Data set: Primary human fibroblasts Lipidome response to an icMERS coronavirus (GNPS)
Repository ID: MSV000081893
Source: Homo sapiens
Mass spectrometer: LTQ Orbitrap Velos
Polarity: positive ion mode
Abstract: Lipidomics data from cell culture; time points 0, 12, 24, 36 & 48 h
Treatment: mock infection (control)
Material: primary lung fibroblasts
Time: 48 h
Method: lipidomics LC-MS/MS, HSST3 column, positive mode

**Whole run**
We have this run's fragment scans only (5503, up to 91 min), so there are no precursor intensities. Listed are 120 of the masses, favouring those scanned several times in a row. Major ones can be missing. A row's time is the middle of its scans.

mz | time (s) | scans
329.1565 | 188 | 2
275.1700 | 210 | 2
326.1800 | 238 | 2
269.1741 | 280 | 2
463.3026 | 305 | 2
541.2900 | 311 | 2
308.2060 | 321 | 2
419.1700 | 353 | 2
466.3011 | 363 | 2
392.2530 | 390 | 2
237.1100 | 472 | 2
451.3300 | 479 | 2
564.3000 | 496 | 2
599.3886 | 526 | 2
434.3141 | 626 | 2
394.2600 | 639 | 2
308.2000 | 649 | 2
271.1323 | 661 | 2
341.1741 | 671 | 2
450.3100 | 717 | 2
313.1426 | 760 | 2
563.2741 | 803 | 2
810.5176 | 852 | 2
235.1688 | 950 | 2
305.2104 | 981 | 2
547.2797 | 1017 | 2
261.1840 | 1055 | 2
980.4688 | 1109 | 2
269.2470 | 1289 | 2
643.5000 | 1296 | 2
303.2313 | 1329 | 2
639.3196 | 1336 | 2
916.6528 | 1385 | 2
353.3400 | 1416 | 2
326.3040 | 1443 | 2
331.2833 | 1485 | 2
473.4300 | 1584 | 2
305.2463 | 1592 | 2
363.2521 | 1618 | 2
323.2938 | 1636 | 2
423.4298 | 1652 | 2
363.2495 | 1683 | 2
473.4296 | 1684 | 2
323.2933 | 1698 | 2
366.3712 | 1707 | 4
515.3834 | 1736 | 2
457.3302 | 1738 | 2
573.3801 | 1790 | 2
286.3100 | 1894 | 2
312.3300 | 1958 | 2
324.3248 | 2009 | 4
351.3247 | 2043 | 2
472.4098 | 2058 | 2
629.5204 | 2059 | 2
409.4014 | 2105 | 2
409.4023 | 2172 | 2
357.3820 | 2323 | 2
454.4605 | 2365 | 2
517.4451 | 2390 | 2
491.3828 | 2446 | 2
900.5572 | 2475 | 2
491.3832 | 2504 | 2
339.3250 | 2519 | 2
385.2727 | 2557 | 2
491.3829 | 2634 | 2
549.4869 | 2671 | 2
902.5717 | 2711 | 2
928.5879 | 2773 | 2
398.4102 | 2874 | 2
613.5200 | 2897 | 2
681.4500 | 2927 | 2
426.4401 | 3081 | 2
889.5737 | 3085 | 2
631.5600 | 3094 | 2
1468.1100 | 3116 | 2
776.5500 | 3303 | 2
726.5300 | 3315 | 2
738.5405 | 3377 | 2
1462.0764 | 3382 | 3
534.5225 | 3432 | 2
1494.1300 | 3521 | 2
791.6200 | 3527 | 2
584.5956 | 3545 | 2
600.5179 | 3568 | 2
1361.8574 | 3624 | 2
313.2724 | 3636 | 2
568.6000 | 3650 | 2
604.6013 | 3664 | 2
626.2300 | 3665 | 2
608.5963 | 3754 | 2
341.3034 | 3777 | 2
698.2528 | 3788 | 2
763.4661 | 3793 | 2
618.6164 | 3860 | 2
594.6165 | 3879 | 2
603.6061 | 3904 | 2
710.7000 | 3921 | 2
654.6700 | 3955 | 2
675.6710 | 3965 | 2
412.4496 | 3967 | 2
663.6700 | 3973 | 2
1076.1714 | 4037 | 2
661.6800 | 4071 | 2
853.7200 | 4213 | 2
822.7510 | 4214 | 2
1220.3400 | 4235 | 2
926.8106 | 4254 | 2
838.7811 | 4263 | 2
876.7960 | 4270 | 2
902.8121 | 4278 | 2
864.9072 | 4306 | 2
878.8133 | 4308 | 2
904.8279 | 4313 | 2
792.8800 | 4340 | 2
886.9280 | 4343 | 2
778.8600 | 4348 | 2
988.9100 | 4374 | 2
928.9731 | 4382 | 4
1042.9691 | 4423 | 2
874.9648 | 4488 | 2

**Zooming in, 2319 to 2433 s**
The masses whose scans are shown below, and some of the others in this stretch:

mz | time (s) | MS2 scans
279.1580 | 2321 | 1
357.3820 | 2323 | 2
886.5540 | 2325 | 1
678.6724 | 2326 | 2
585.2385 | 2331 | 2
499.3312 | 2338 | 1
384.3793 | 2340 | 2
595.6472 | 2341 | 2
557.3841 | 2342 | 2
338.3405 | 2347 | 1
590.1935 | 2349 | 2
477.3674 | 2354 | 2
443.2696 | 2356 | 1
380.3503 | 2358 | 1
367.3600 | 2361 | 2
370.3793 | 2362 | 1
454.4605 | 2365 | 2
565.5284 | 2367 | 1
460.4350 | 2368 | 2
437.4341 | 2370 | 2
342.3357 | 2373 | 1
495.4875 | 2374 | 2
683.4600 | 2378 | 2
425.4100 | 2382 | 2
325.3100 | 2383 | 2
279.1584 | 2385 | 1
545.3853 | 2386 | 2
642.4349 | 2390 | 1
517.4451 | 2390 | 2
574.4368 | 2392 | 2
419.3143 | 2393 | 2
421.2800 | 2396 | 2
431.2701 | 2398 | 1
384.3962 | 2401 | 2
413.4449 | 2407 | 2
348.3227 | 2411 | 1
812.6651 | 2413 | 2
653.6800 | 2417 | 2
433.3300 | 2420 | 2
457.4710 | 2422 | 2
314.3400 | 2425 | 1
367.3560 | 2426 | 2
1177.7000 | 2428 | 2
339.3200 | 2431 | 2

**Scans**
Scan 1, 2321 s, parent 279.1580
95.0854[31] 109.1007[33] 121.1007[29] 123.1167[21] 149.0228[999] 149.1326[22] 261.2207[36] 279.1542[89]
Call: C16H22O4, [M+H]+: Dibutyl phthalate or an isomer (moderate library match). CCCCOC(=O)c1ccccc1C(=O)OCCCC.
Fragment ions:
- m/z 149.0228 C8H5O3+ (C8H18O lost)
- m/z 123.1167 C9H15+ (C7H8O4 lost)
- m/z 121.1007 C9H13+ (C7H10O4 lost)
- m/z 109.1007 C8H13+ (C8H10O4 lost)
- m/z 95.0854 C7H11+ (C9H12O4 lost)

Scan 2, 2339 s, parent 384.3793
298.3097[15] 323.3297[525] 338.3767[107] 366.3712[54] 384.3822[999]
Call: Ion C24H50NO2+, likely [M+H]+ of C24H49NO2; structure open. Confidence 0.96.
Fragment ions:
- m/z 384.3822 C24H50NO2+ precursor
- m/z 366.3712 C24H48NO+ (H2O lost)
- m/z 338.3767 C23H48N+ (CH2O2 lost)
- m/z 323.3297 C22H43O+ (C2H7NO lost)

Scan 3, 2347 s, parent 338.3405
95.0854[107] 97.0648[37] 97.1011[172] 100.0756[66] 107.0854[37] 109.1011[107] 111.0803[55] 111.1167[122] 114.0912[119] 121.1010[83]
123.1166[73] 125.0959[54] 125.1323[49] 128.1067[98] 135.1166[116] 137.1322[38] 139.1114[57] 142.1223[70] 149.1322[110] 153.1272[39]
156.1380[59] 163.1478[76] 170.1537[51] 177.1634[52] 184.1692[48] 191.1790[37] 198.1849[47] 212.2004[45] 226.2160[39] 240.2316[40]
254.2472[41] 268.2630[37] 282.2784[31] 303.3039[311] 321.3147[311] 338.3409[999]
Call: Ion C22H44NO+, likely [M+H]+ of C22H43NO; structure open. Confidence 0.97. Likely class: Fatty Acyls.
Fragment ions:
- m/z 338.3409 C22H44NO+ precursor
- m/z 321.3147 C22H41O+ (NH3 lost)
- m/z 303.3039 C22H39+ (H2O + NH3 lost)
- m/z 282.2784 C18H36NO+ (C4H8 lost)
- m/z 268.2630 C17H34NO+ (C5H10 lost)
- m/z 254.2472 C16H32NO+ (C6H12 lost)
- m/z 240.2316 C15H30NO+ (C7H14 lost)
- m/z 226.2160 C14H28NO+ (C8H16 lost)
- m/z 212.2004 C13H26NO+ (C9H18 lost)
- m/z 198.1849 C12H24NO+ (C10H20 lost)
- m/z 184.1692 C11H22NO+ (C11H22 lost)
- m/z 177.1634 C13H21+
- m/z 170.1537 C10H20NO+ (C12H24 lost)
- m/z 163.1478 C12H19+
- m/z 156.1380 C9H18NO+ (C13H26 lost)
- m/z 153.1272 C10H17O+ (C12H27N lost)
- m/z 149.1322 C11H17+
- m/z 142.1223 C8H16NO+ (C14H28 lost)
- m/z 139.1114 C9H15O+ (C13H29N lost)
- m/z 137.1322 C10H17+
- m/z 135.1166 C10H15+
- m/z 128.1067 C7H14NO+
- m/z 125.1323 C9H17+
- m/z 125.0959 C8H13O+
- m/z 123.1166 C9H15+
- m/z 121.1010 C9H13+
- m/z 114.0912 C6H12NO+
- m/z 111.1167 C8H15+
- m/z 111.0803 C7H11O+
- m/z 109.1011 C8H13+
- m/z 107.0854 C8H11+
- m/z 100.0756 C5H10NO+
- m/z 97.1011 C7H13+
- m/z 97.0648 C6H9O+
- m/z 95.0854 C7H11+

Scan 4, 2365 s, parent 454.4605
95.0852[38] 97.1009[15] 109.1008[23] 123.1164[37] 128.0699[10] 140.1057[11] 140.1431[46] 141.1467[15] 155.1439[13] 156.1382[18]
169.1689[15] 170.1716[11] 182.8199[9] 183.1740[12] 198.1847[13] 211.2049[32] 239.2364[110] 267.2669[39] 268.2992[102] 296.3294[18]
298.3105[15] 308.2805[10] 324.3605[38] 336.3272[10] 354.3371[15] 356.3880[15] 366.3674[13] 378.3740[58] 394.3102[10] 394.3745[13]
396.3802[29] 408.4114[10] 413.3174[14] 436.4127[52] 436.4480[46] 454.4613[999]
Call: Ion C29H60NO2+, likely [M+H]+ of C29H59NO2; structure open. Confidence 0.80.
Fragment ions:
- m/z 454.4613 C29H60NO2+ precursor
- m/z 436.4480 C29H58NO+ (H2O lost)
- m/z 356.3880 C23H50NO+ (C6H10O lost)
- m/z 354.3371 C22H44NO2+ (C7H16 lost)
- m/z 324.3605 C22H46N+ (C7H14O2 lost)
- m/z 298.3105 C19H40NO+ (C10H20O lost)
- m/z 296.3294 C20H42N+ (C9H18O2 lost)
- m/z 268.2992 C18H38N+ (C11H22O2 lost)
- m/z 267.2669 C18H35O+ (C11H25NO lost)
- m/z 239.2364 C16H31O+
- m/z 211.2049 C14H27O+
- m/z 198.1847 C12H24NO+
- m/z 183.1740 C12H23O+
- m/z 156.1382 C9H18NO+
- m/z 140.1431 C9H18N+
- m/z 140.1057 C8H14NO+
- m/z 123.1164 C9H15+
- m/z 109.1008 C8H13+
- m/z 97.1009 C7H13+
- m/z 95.0852 C7H11+

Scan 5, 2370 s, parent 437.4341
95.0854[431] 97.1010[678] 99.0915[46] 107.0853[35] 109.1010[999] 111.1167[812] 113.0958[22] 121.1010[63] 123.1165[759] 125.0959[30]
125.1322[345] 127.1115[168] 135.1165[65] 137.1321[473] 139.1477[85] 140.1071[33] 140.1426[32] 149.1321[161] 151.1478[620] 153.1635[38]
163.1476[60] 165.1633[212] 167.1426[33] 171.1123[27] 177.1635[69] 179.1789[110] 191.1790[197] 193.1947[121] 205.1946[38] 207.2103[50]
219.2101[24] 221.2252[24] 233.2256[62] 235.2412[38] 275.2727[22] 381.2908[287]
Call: Ion C29H57O2+, likely [M+H]+ of C29H56O2; structure open. Confidence 0.86.
Fragment ions:
- m/z 233.2256 C17H29+
- m/z 207.2103 C15H27+
- m/z 193.1947 C14H25+
- m/z 191.1790 C14H23+
- m/z 179.1789 C13H23+
- m/z 177.1635 C13H21+
- m/z 165.1633 C12H21+
- m/z 163.1476 C12H19+
- m/z 151.1478 C11H19+
- m/z 149.1321 C11H17+
- m/z 139.1477 C10H19+
- m/z 137.1321 C10H17+
- m/z 135.1165 C10H15+
- m/z 127.1115 C8H15O+
- m/z 125.1322 C9H17+
- m/z 123.1165 C9H15+
- m/z 121.1010 C9H13+
- m/z 111.1167 C8H15+
- m/z 109.1010 C8H13+
- m/z 97.1010 C7H13+
- m/z 95.0854 C7H11+

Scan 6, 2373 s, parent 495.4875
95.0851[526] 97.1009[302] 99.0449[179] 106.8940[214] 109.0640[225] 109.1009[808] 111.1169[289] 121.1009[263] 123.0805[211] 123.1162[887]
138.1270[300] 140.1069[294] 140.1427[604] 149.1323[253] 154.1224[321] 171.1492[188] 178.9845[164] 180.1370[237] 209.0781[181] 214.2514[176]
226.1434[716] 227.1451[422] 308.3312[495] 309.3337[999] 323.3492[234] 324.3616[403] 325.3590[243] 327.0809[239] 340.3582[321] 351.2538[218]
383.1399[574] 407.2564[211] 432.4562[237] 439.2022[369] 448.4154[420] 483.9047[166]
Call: Small ions: 171.1492 C9H19N2O+, 154.1224 C9H16NO+, 149.1323 C11H17+, 140.1427 C9H18N+, 140.1069 C8H14NO+, 138.1270 C9H16N+, 123.1162 C9H15+, 123.0805 C8H11O+, 121.1009 C9H13+, 111.1169 C8H15+, 109.1009 C8H13+, 97.1009 C7H13+, 95.0851 C7H11+. No confident formula. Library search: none.

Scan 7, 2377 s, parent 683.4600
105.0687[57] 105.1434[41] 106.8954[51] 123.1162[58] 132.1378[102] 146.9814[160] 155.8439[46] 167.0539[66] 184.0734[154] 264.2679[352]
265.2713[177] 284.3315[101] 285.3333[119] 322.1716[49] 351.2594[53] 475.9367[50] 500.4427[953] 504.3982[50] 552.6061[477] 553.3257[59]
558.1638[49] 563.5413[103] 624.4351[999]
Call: Small ions: 132.1378 C7H18NO+, 123.1162 C9H15+. No confident formula. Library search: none.

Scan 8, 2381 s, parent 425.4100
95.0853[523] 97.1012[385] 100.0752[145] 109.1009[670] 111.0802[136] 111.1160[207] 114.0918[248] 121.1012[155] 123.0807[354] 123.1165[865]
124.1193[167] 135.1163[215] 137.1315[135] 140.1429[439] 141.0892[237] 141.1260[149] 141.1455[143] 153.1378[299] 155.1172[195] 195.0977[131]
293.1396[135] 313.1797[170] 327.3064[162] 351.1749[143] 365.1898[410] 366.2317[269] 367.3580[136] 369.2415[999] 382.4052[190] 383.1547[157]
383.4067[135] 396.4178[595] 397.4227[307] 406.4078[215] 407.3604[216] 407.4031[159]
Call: Precursor loses HNCO to 382.4052. Small ions: 153.1378 C9H17N2+, 140.1429 C9H18N+, 137.1315 C10H17+, 135.1163 C10H15+, 123.1165 C9H15+, 123.0807 C8H11O+, 121.1012 C9H13+, 114.0918 C6H12NO+, 111.1160 C8H15+, 109.1009 C8H13+, 97.1012 C7H13+, 95.0853 C7H11+. No confident formula. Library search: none.

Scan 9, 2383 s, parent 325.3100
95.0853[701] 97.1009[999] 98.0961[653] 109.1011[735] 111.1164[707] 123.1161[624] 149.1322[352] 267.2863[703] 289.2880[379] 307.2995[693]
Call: Ion C21H41O2+, likely [M+H]+ of C21H40O2; structure open. Confidence 0.77.
Fragment ions:
- m/z 307.2995 C21H39O+ (H2O lost)
- m/z 289.2880 C21H37+ (2 H2O lost)
- m/z 149.1322 C11H17+
- m/z 123.1161 C9H15+
- m/z 111.1164 C8H15+
- m/z 109.1011 C8H13+
- m/z 97.1009 C7H13+
- m/z 95.0853 C7H11+

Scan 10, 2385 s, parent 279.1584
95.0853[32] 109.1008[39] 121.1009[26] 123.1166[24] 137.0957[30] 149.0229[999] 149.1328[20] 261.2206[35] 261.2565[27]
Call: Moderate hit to Dibutyl phthalate, CCCCOC(=O)c1ccccc1C(=O)OCCCC; C16H22O4 as [M+H]+. The formula is firmer than the structure.
Fragment ions:
- m/z 149.0229 C8H5O3+ (C8H18O lost)
- m/z 137.0957 C9H13O+ (C7H10O3 lost)
- m/z 123.1166 C9H15+ (C7H8O4 lost)
- m/z 121.1009 C9H13+ (C7H10O4 lost)
- m/z 109.1008 C8H13+ (C8H10O4 lost)
- m/z 95.0853 C7H11+ (C9H12O4 lost)

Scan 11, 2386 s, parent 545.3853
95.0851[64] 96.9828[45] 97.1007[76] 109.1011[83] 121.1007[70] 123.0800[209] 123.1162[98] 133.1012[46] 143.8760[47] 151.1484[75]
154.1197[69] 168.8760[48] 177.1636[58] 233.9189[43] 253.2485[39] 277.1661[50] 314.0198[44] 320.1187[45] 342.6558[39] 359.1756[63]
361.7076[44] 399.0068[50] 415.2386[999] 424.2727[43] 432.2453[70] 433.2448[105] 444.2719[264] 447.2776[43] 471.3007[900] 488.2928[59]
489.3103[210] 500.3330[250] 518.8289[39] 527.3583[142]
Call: Small ions: 151.1484 C11H19+, 123.1162 C9H15+, 121.1007 C9H13+, 109.1011 C8H13+, 97.1007 C7H13+, 95.0851 C7H11+. No confident formula. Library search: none.

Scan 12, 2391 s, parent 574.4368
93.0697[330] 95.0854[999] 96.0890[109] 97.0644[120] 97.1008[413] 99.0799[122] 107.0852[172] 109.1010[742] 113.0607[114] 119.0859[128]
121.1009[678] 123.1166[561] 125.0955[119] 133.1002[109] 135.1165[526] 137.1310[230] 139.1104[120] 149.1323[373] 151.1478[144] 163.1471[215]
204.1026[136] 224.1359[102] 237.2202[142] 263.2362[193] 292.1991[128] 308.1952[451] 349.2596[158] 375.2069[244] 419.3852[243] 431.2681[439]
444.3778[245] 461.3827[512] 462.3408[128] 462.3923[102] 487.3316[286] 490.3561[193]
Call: Small ions: 163.1471 C12H19+, 151.1478 C11H19+, 149.1323 C11H17+, 135.1165 C10H15+, 133.1002 C10H13+, 123.1166 C9H15+, 121.1009 C9H13+, 119.0859 C9H11+, 109.1010 C8H13+, 107.0852 C8H11+, 97.1008 C7H13+, 95.0854 C7H11+, 93.0697 C7H9+. No confident formula. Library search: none.

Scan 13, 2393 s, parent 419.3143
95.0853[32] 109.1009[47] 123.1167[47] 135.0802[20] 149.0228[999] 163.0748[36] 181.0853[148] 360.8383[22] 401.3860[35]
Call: Ion formula C26H43O4+; adduct and structure open. Confidence 0.90.
Fragment ions:
- m/z 181.0853 C10H13O3+
- m/z 149.0228 C8H5O3+
- m/z 123.1167 C9H15+
- m/z 109.1009 C8H13+

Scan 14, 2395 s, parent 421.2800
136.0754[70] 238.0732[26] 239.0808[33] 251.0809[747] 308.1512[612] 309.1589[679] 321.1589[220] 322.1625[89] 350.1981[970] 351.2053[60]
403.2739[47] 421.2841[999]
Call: Ion C27H37N2O2+, likely [M+H]+ of C27H36N2O2; structure open. Confidence 0.81.
Fragment ions:
- m/z 421.2841 C27H37N2O2+ precursor
- m/z 403.2739 C27H35N2O+ (H2O lost)
- m/z 351.2053 C22H27N2O2+ (C5H10 lost)
- m/z 350.1981 C22H26N2O2+•
- m/z 321.1589 C20H21N2O2+ (C7H16 lost)
- m/z 309.1589 C19H21N2O2+ (C8H16 lost)
- m/z 308.1512 C19H20N2O2+•
- m/z 251.0809 C15H11N2O2+ (C12H26 lost)
- m/z 136.0754 C8H10NO+
Chance of each structure for C27H36N2O2 [M+H]+:
- CCCCCCCCNc1ccc(NCCCCC)c2c1C(=O)c1ccccc1C2=O (in silico): 16%
- CCCCC(CC)CNc1ccc(NCCC(C)C)c2c1C(=O)c1ccccc1C2=O: 12%
- not listed: 72%

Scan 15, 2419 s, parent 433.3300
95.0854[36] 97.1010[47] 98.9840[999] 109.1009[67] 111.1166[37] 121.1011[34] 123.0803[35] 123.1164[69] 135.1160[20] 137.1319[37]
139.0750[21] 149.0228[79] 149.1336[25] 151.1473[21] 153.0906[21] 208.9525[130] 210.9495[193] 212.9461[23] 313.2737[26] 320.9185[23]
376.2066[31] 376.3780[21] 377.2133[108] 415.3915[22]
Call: Tentative composition C27H45O4+. A better scan would help confirm this. Some main peaks are unassigned, so the spectrum may be mixed.

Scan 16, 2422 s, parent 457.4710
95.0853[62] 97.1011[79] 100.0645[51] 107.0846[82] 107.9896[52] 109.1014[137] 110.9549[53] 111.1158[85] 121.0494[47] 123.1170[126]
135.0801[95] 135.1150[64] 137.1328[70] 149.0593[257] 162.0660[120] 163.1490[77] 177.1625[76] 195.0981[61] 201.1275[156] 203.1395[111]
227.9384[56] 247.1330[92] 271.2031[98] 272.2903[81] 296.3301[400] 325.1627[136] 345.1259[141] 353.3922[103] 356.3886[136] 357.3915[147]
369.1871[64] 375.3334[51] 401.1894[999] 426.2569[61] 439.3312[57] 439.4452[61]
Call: Small ions: 137.1328 C10H17+, 123.1170 C9H15+, 111.1158 C8H15+, 109.1014 C8H13+, 107.0846 C8H11+, 97.1011 C7H13+, 95.0853 C7H11+. No confident formula. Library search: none.

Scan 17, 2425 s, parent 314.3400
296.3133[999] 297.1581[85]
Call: Tentative composition C20H44NO+. A better scan would help confirm this.

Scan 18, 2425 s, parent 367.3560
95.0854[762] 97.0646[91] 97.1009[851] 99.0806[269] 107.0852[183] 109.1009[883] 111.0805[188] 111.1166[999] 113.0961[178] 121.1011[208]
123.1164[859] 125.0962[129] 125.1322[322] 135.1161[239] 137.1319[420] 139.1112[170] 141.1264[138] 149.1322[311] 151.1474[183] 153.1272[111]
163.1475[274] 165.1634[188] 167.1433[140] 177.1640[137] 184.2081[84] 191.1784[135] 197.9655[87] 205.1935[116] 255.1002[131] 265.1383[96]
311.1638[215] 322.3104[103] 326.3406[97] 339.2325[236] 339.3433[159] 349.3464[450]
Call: Ion C24H47O2+, likely [M+H]+ of C24H46O2; structure open. Confidence 0.93.
Fragment ions:
- m/z 349.3464 C24H45O+ (H2O lost)
- m/z 191.1784 C14H23+
- m/z 177.1640 C13H21+
- m/z 167.1433 C11H19O+
- m/z 165.1634 C12H21+
- m/z 163.1475 C12H19+
- m/z 153.1272 C10H17O+
- m/z 151.1474 C11H19+
- m/z 149.1322 C11H17+
- m/z 141.1264 C9H17O+
- m/z 139.1112 C9H15O+
- m/z 137.1319 C10H17+
- m/z 135.1161 C10H15+
- m/z 125.1322 C9H17+
- m/z 125.0962 C8H13O+
- m/z 123.1164 C9H15+
- m/z 121.1011 C9H13+
- m/z 113.0961 C7H13O+
- m/z 111.1166 C8H15+
- m/z 111.0805 C7H11O+
- m/z 109.1009 C8H13+
- m/z 107.0852 C8H11+
- m/z 99.0806 C6H11O+
- m/z 97.1009 C7H13+
- m/z 97.0646 C6H9O+
- m/z 95.0854 C7H11+

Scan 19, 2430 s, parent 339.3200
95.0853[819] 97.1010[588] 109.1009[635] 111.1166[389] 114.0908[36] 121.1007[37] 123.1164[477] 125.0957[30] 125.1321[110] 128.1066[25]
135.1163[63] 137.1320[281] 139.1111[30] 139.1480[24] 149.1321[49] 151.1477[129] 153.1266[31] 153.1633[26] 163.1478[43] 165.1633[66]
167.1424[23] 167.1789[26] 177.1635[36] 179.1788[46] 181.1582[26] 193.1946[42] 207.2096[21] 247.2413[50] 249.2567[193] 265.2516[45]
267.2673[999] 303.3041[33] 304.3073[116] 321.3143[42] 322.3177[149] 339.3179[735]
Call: Small ions: 137.1320 C10H17+, 135.1163 C10H15+, 125.1321 C9H17+, 123.1164 C9H15+, 111.1166 C8H15+, 109.1009 C8H13+, 97.1010 C7H13+, 95.0853 C7H11+. No confident formula. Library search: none.

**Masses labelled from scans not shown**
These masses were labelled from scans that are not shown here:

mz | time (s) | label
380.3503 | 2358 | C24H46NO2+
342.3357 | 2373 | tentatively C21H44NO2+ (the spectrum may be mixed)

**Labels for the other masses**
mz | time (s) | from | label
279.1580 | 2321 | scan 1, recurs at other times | tentatively Dibutyl phthalate or an isomer, C16H22O4 [M+H]+, usually a lab contaminant (perhaps background, or a peak's tail)
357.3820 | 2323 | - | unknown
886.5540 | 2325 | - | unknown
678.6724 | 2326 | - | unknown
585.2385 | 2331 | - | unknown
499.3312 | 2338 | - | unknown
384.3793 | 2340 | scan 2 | probably C24H49NO2 [M+H]+
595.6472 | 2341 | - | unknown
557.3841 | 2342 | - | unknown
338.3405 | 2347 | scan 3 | probably C22H43NO [M+H]+
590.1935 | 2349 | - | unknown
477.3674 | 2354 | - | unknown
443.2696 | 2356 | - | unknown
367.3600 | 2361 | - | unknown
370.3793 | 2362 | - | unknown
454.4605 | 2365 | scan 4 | probably C29H59NO2 [M+H]+
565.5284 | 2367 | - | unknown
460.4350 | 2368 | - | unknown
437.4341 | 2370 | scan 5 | probably C29H56O2 [M+H]+
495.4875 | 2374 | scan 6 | unknown
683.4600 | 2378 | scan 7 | unknown
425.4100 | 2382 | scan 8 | unknown
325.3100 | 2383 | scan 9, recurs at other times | probably C21H40O2 [M+H]+ (perhaps background, or a peak's tail)
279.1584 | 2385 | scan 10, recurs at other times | tentatively Dibutyl phthalate or an isomer, C16H22O4 [M+H]+, usually a lab contaminant (perhaps background, or a peak's tail)
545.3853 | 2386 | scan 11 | unknown
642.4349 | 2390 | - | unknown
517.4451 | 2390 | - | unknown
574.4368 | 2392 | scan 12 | unknown
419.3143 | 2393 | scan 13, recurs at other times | C26H43O4+ (perhaps background, or a peak's tail)
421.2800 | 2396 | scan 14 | probably C27H36N2O2 [M+H]+
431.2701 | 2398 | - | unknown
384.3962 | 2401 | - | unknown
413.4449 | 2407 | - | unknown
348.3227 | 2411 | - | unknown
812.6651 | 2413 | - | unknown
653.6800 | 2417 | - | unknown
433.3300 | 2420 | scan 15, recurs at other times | tentatively C27H45O4+ (the spectrum may be mixed) (perhaps background, or a peak's tail)
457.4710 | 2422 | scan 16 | unknown
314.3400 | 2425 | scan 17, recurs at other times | tentatively C20H44NO+ (perhaps background, or a peak's tail)
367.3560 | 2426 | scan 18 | probably C24H46O2 [M+H]+
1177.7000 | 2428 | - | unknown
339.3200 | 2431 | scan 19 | unknown